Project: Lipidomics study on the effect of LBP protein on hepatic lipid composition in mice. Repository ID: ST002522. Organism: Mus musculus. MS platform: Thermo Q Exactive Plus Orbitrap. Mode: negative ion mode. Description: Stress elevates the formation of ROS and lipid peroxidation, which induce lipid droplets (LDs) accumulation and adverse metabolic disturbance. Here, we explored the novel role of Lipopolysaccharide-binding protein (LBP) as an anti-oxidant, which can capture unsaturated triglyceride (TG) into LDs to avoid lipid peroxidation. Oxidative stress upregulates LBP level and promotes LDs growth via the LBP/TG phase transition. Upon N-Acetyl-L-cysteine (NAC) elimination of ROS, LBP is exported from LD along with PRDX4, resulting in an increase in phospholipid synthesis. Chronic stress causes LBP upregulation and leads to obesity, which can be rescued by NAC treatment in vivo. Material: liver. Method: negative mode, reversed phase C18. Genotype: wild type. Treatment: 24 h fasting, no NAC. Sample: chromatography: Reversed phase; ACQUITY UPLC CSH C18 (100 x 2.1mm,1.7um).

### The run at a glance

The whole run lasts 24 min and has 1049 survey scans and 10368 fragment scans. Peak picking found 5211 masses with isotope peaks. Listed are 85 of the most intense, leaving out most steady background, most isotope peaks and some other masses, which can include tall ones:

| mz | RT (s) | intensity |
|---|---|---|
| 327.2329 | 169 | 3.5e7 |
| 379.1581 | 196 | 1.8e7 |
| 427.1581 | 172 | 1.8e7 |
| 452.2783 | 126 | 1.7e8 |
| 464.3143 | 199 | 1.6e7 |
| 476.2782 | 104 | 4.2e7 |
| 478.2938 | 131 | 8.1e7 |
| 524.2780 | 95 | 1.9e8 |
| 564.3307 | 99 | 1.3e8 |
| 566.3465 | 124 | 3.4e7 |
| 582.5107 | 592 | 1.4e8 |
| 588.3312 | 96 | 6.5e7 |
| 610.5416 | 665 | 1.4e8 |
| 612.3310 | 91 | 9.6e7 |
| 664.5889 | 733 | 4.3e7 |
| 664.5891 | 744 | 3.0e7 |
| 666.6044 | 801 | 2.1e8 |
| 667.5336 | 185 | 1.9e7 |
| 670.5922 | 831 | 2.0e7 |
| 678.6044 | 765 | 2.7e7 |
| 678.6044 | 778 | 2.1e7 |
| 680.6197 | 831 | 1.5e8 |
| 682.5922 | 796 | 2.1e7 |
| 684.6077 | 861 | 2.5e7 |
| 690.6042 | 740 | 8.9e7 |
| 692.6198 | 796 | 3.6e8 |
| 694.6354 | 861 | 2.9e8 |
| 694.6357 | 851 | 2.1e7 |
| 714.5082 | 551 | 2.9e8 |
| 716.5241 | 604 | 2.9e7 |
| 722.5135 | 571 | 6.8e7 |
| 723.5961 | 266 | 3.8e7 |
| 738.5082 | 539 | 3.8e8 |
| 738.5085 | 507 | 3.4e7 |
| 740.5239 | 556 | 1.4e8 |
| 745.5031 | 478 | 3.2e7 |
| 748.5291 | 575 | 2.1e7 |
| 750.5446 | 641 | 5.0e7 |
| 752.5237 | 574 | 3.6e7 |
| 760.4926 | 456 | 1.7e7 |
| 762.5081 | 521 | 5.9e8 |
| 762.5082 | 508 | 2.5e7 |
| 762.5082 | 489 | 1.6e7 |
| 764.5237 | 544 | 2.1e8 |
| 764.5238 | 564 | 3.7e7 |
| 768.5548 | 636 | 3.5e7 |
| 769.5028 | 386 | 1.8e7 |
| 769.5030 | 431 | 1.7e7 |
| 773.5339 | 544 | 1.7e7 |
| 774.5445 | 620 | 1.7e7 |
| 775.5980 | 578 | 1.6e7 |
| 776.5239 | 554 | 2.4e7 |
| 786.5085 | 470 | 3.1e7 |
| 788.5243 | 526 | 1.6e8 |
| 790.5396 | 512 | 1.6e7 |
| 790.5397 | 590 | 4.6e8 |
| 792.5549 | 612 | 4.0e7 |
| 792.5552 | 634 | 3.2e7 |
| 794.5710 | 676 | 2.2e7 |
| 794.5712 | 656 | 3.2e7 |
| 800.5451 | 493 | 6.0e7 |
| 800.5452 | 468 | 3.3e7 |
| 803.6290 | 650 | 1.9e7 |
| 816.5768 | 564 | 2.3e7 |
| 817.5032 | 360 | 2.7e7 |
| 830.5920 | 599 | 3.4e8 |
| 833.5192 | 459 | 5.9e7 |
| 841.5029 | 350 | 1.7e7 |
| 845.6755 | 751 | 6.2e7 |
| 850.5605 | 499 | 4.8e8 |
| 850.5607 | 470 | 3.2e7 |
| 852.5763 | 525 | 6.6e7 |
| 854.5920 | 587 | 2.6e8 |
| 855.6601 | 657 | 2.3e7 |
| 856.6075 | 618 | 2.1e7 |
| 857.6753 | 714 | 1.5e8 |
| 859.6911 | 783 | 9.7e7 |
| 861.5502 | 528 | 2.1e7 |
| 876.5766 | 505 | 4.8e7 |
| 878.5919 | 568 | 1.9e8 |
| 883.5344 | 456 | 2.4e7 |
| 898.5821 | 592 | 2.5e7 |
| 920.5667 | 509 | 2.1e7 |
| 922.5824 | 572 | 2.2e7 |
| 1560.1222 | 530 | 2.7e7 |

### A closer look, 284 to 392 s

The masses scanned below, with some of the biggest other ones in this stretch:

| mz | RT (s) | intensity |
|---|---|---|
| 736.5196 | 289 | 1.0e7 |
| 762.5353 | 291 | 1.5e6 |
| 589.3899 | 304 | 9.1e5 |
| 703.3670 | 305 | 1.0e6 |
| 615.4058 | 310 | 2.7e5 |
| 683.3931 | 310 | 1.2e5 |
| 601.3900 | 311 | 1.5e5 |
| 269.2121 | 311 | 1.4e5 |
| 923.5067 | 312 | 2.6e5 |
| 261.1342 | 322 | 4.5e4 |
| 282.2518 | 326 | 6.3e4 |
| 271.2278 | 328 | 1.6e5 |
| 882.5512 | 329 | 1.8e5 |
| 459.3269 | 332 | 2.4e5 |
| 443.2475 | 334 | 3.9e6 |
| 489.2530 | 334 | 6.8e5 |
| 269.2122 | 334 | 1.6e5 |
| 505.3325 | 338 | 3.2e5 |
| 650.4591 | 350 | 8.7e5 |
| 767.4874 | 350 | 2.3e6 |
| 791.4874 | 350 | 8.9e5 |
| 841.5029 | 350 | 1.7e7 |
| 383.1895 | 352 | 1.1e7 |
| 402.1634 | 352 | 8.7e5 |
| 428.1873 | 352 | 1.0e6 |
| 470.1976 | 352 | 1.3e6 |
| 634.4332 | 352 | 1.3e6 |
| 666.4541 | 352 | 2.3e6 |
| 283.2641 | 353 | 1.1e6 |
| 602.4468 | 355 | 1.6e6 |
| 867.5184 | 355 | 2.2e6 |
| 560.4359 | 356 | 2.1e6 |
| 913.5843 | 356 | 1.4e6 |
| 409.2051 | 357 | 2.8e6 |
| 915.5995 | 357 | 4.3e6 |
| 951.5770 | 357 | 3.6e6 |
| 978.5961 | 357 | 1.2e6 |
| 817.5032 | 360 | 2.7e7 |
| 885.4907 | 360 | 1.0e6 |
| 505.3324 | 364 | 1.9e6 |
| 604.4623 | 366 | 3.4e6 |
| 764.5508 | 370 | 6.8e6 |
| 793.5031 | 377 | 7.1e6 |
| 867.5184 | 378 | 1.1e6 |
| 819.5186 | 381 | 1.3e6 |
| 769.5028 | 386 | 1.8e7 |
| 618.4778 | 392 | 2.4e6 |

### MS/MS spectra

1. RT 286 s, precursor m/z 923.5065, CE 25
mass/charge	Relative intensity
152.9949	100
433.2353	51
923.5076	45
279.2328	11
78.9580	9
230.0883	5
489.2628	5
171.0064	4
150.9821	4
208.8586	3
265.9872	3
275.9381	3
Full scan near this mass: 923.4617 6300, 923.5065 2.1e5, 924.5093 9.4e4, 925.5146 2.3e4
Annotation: C45H82O15P2, seen as [M-H]-: *OCC(O)COP(=O)(O)OCC(O)COP(=O)(O)OCC(O)CO* with * = 2 chains, 36:4 in total.
Assigned peaks:
923.5076: C45H81O15P2- (precursor)
433.2353: C21H38O7P-
279.2328: C18H31O2-
171.0064: C3H8O6P-
152.9949: C3H6O5P-

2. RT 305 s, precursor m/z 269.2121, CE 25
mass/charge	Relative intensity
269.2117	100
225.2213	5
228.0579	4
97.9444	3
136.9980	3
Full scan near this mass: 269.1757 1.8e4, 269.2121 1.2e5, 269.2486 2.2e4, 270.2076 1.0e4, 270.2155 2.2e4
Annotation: Tentative composition C16H29O3-.

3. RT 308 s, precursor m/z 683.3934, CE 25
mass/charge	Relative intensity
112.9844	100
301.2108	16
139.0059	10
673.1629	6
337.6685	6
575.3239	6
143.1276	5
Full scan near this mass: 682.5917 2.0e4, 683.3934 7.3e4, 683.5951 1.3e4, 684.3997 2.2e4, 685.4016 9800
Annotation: Tentative composition C33H60N2NaO9S-. This ion alone may not settle the call.

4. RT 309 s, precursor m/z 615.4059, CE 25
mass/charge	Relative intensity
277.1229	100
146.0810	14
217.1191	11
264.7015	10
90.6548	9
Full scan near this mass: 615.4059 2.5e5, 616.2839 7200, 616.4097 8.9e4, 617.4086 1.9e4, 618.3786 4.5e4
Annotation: Tentative composition C32H59N2O7S-. Estimated probability 0.84.
Assigned peaks:
217.1191: C9H17N2O4-

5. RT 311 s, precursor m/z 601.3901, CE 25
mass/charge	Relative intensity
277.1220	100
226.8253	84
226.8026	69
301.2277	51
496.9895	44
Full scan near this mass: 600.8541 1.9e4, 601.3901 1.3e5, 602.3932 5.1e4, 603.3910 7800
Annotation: Tentative composition C39H53O5-. Much of the strong signal is not assigned to this ion.

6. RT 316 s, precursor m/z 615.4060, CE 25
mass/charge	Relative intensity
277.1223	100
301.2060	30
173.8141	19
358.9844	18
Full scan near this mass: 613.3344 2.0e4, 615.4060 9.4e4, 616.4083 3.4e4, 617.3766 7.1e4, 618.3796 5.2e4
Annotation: Tentative composition C40H55O5-. Estimated probability 0.51.
Assigned peaks:
277.1223: C19H17O2-

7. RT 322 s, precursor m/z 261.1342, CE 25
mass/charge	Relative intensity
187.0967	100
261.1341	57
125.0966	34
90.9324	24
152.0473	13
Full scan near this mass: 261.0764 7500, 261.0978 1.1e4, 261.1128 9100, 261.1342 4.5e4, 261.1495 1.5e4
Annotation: Tentative composition C12H21O6-. Estimated probability 0.85. The spectrum may be mixed.
Assigned peaks:
261.1341: C12H21O6- (precursor)
187.0967: C9H15O4- (loss of C3H6O2)
125.0966: C8H13O-

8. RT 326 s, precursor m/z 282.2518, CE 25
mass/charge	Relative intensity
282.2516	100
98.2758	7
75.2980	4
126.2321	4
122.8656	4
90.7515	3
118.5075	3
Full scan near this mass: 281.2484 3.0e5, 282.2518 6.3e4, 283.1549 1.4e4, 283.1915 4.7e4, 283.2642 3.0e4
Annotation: Tentative composition C18H33O2-. The selected precursor is its M+1 isotope peak.

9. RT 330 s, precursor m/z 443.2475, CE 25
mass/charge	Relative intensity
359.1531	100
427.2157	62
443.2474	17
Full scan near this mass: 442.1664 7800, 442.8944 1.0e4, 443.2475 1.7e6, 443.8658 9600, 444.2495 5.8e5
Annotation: Tentative composition C23H39O6S-. This ion alone may not settle the call. Estimated probability 0.66.
Assigned peaks:
443.2474: C23H39O6S- (precursor)
427.2157: C22H35O6S- (loss of CH4)
359.1531: C17H27O6S- (loss of C6H12)

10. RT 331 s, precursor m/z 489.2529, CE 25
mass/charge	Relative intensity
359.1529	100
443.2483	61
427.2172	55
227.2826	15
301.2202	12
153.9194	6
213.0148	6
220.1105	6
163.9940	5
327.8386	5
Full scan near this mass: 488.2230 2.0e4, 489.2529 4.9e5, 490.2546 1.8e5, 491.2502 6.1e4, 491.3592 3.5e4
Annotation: Tentative composition C24H41O8S-. A better scan would help confirm this.

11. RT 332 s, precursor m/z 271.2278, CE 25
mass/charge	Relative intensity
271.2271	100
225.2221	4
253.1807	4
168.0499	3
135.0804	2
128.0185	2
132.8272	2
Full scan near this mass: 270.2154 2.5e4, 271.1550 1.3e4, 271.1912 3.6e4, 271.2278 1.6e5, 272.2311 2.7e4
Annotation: The ion is C16H31O3-.

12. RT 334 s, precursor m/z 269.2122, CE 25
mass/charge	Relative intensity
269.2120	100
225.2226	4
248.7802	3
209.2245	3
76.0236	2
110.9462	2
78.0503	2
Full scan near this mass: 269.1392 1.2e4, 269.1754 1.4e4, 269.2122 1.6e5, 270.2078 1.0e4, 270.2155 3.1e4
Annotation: Tentative composition C16H29O3-.

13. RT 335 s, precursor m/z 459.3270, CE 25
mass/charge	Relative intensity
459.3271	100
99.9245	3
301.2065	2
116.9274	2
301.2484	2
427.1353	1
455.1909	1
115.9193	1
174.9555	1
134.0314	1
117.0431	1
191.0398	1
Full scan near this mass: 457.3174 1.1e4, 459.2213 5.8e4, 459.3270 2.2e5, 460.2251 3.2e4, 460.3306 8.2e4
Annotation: Tentative composition C32H43O2-. This ion alone may not settle the call.

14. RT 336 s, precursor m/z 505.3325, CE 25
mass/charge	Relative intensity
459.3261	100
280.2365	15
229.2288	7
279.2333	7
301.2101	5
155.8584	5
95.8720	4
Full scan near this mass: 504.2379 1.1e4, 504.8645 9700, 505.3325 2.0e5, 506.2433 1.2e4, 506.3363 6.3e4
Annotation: The ion is C33H45O4-. A better scan would help confirm this. Estimated probability 0.94.
Assigned peaks:
459.3261: C32H43O2- (loss of CH2O2)
279.2333: C18H31O2-

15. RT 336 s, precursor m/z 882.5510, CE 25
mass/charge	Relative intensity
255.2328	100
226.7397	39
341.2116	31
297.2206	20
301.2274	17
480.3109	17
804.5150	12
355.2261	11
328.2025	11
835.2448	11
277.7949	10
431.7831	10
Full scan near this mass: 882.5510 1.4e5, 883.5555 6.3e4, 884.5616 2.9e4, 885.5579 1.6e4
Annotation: Likely the lipid PC 38:6;O2 (C46H80NO10P, [M+HCOO]-). Estimated probability 0.87.
Assigned peaks:
804.5150: C42H77O12P-•
480.3109: C30H42NO4-
355.2261: C16H36O6P-
341.2116: C22H29O3-
297.2206: C14H34O4P-
255.2328: C16H31O2-

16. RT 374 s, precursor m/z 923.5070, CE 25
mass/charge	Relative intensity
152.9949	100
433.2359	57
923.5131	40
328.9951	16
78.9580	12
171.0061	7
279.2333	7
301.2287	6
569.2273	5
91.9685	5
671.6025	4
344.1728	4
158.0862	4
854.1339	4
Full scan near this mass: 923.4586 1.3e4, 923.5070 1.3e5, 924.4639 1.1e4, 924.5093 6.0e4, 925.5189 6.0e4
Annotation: [M-H]- of C45H82O15P2: DLCL 36:4, CCCCCC=CC=CCCCCCCCCC(=O)OCC(O)COP(=O)(O)OCC(O)COP(=O)(O)OCC(O)COC(=O)CCCCCCCCC=CC=CCCCCC, or an isomer much like it. Estimated probability 0.97. Likely class: Glycerophospholipids.
Structure candidates for C45H82O15P2 [M-H]-, most likely first:
DLCL 36:4, CCCCCC=CC=CCCCCCCCCC(=O)OCC(O)COP(=O)(O)OCC(O)COP(=O)(O)OCC(O)COC(=O)CCCCCCCCC=CC=CCCCCC (0.41)
something else (0.59)
Assigned peaks:
923.5131: C45H81O15P2- (precursor)
569.2273: C24H43O11P2-
433.2359: C21H38O7P-
279.2333: C18H31O2-
171.0061: C3H8O6P-
152.9949: C3H6O5P-

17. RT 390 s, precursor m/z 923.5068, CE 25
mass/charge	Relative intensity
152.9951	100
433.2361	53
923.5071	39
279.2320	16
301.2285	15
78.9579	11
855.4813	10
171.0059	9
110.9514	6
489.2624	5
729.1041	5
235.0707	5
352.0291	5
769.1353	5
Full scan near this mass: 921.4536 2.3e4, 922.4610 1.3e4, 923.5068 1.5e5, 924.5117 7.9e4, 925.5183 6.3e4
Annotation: Tentative: *OCC(O)COP(=O)(O)OCC(O)COP(=O)(O)OCC(O)CO* with * = 2 chains, 36:4 in total (C45H82O15P2, [M-H]-).
Assigned peaks:
923.5071: C45H81O15P2- (precursor)
489.2624: C24H42O8P-
433.2361: C21H38O7P-
279.2320: C18H31O2-
171.0059: C3H8O6P-
152.9951: C3H6O5P-

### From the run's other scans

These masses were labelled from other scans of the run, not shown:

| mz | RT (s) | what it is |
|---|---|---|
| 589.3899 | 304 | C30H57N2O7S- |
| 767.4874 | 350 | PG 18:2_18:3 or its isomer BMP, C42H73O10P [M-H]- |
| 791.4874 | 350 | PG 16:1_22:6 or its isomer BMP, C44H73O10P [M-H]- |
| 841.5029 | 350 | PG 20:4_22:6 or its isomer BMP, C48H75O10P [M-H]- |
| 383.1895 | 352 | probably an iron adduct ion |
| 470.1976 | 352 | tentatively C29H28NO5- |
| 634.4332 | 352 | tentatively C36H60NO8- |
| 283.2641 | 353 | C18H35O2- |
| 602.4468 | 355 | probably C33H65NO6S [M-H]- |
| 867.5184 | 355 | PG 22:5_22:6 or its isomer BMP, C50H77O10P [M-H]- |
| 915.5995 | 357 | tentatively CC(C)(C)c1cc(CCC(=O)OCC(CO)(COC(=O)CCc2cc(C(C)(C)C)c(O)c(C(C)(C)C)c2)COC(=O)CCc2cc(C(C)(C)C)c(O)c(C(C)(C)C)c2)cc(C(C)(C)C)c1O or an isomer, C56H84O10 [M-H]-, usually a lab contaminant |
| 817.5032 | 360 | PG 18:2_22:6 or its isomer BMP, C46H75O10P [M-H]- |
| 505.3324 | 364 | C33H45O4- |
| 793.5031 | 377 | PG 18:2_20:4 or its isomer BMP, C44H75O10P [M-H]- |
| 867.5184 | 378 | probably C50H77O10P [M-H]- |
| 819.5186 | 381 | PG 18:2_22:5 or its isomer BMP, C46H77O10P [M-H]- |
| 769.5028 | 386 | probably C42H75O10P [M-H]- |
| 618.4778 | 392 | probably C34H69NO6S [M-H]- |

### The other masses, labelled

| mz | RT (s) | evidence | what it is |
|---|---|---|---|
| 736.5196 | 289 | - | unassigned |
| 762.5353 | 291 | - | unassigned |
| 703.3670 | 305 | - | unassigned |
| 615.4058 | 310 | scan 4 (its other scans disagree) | tentatively C32H59N2O7S- |
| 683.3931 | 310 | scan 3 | tentatively C33H60N2NaO9S- |
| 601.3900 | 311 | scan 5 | tentatively C39H53O5- (the spectrum may be mixed) |
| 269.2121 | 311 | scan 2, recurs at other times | tentatively C16H29O3- (perhaps background, or a peak's tail) |
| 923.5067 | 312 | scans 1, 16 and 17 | DLCL 36:4 or an isomer, C45H82O15P2 [M-H]- |
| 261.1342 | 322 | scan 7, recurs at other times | tentatively C12H21O6- (the spectrum may be mixed) (perhaps background, or a peak's tail) |
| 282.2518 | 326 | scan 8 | perhaps an isotope peak of C18H33O2- |
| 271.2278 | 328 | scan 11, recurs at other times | probably C16H31O3- (perhaps background, or a peak's tail) |
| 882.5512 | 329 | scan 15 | likely PC 38:6;O2, C46H80NO10P [M+HCOO]- |
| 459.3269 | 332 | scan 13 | tentatively C32H43O2- |
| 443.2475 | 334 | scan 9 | tentatively C23H39O6S- |
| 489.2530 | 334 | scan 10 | tentatively C24H41O8S- |
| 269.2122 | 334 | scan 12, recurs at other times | tentatively C16H29O3- (perhaps background, or a peak's tail) |
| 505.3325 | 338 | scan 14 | probably C33H45O4- |
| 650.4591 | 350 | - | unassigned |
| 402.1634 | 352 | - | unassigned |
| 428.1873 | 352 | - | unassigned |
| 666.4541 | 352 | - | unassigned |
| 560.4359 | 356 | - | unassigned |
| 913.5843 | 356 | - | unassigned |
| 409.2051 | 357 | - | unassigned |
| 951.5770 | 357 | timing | probably [M+Cl]- of the molecule that gives 915.5995 (C56H84O10), usually a lab contaminant |
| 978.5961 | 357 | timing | probably [M+NO3]- of the molecule that gives 915.5995 (C56H84O10), usually a lab contaminant |
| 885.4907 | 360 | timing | probably [M-H+HCOONa]- of the molecule that gives 817.5032 (PG 18:2_22:6 or its isomer BMP) |
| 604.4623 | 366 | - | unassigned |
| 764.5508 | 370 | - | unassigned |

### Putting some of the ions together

- At 357 s, 3 masses probably come from one molecule, tentatively CC(C)(C)c1cc(CCC(=O)OCC(CO)(COC(=O)CCc2cc(C(C)(C)C)c(O)c(C(C)(C)C)c2)COC(=O)CCc2cc(C(C)(C)C)c(O)c(C(C)(C)C)c2)cc(C(C)(C)C)c1O or an isomer (C56H84O10), usually a lab contaminant: 915.5995 [M-H]-, 951.5770 [M+Cl]- and 978.5961 [M+NO3]-.
- At 360 s, 2 masses probably come from one molecule, PG 18:2_22:6 or its isomer BMP (C46H75O10P): 817.5032 [M-H]- and 885.4907 [M-H+HCOONa]-.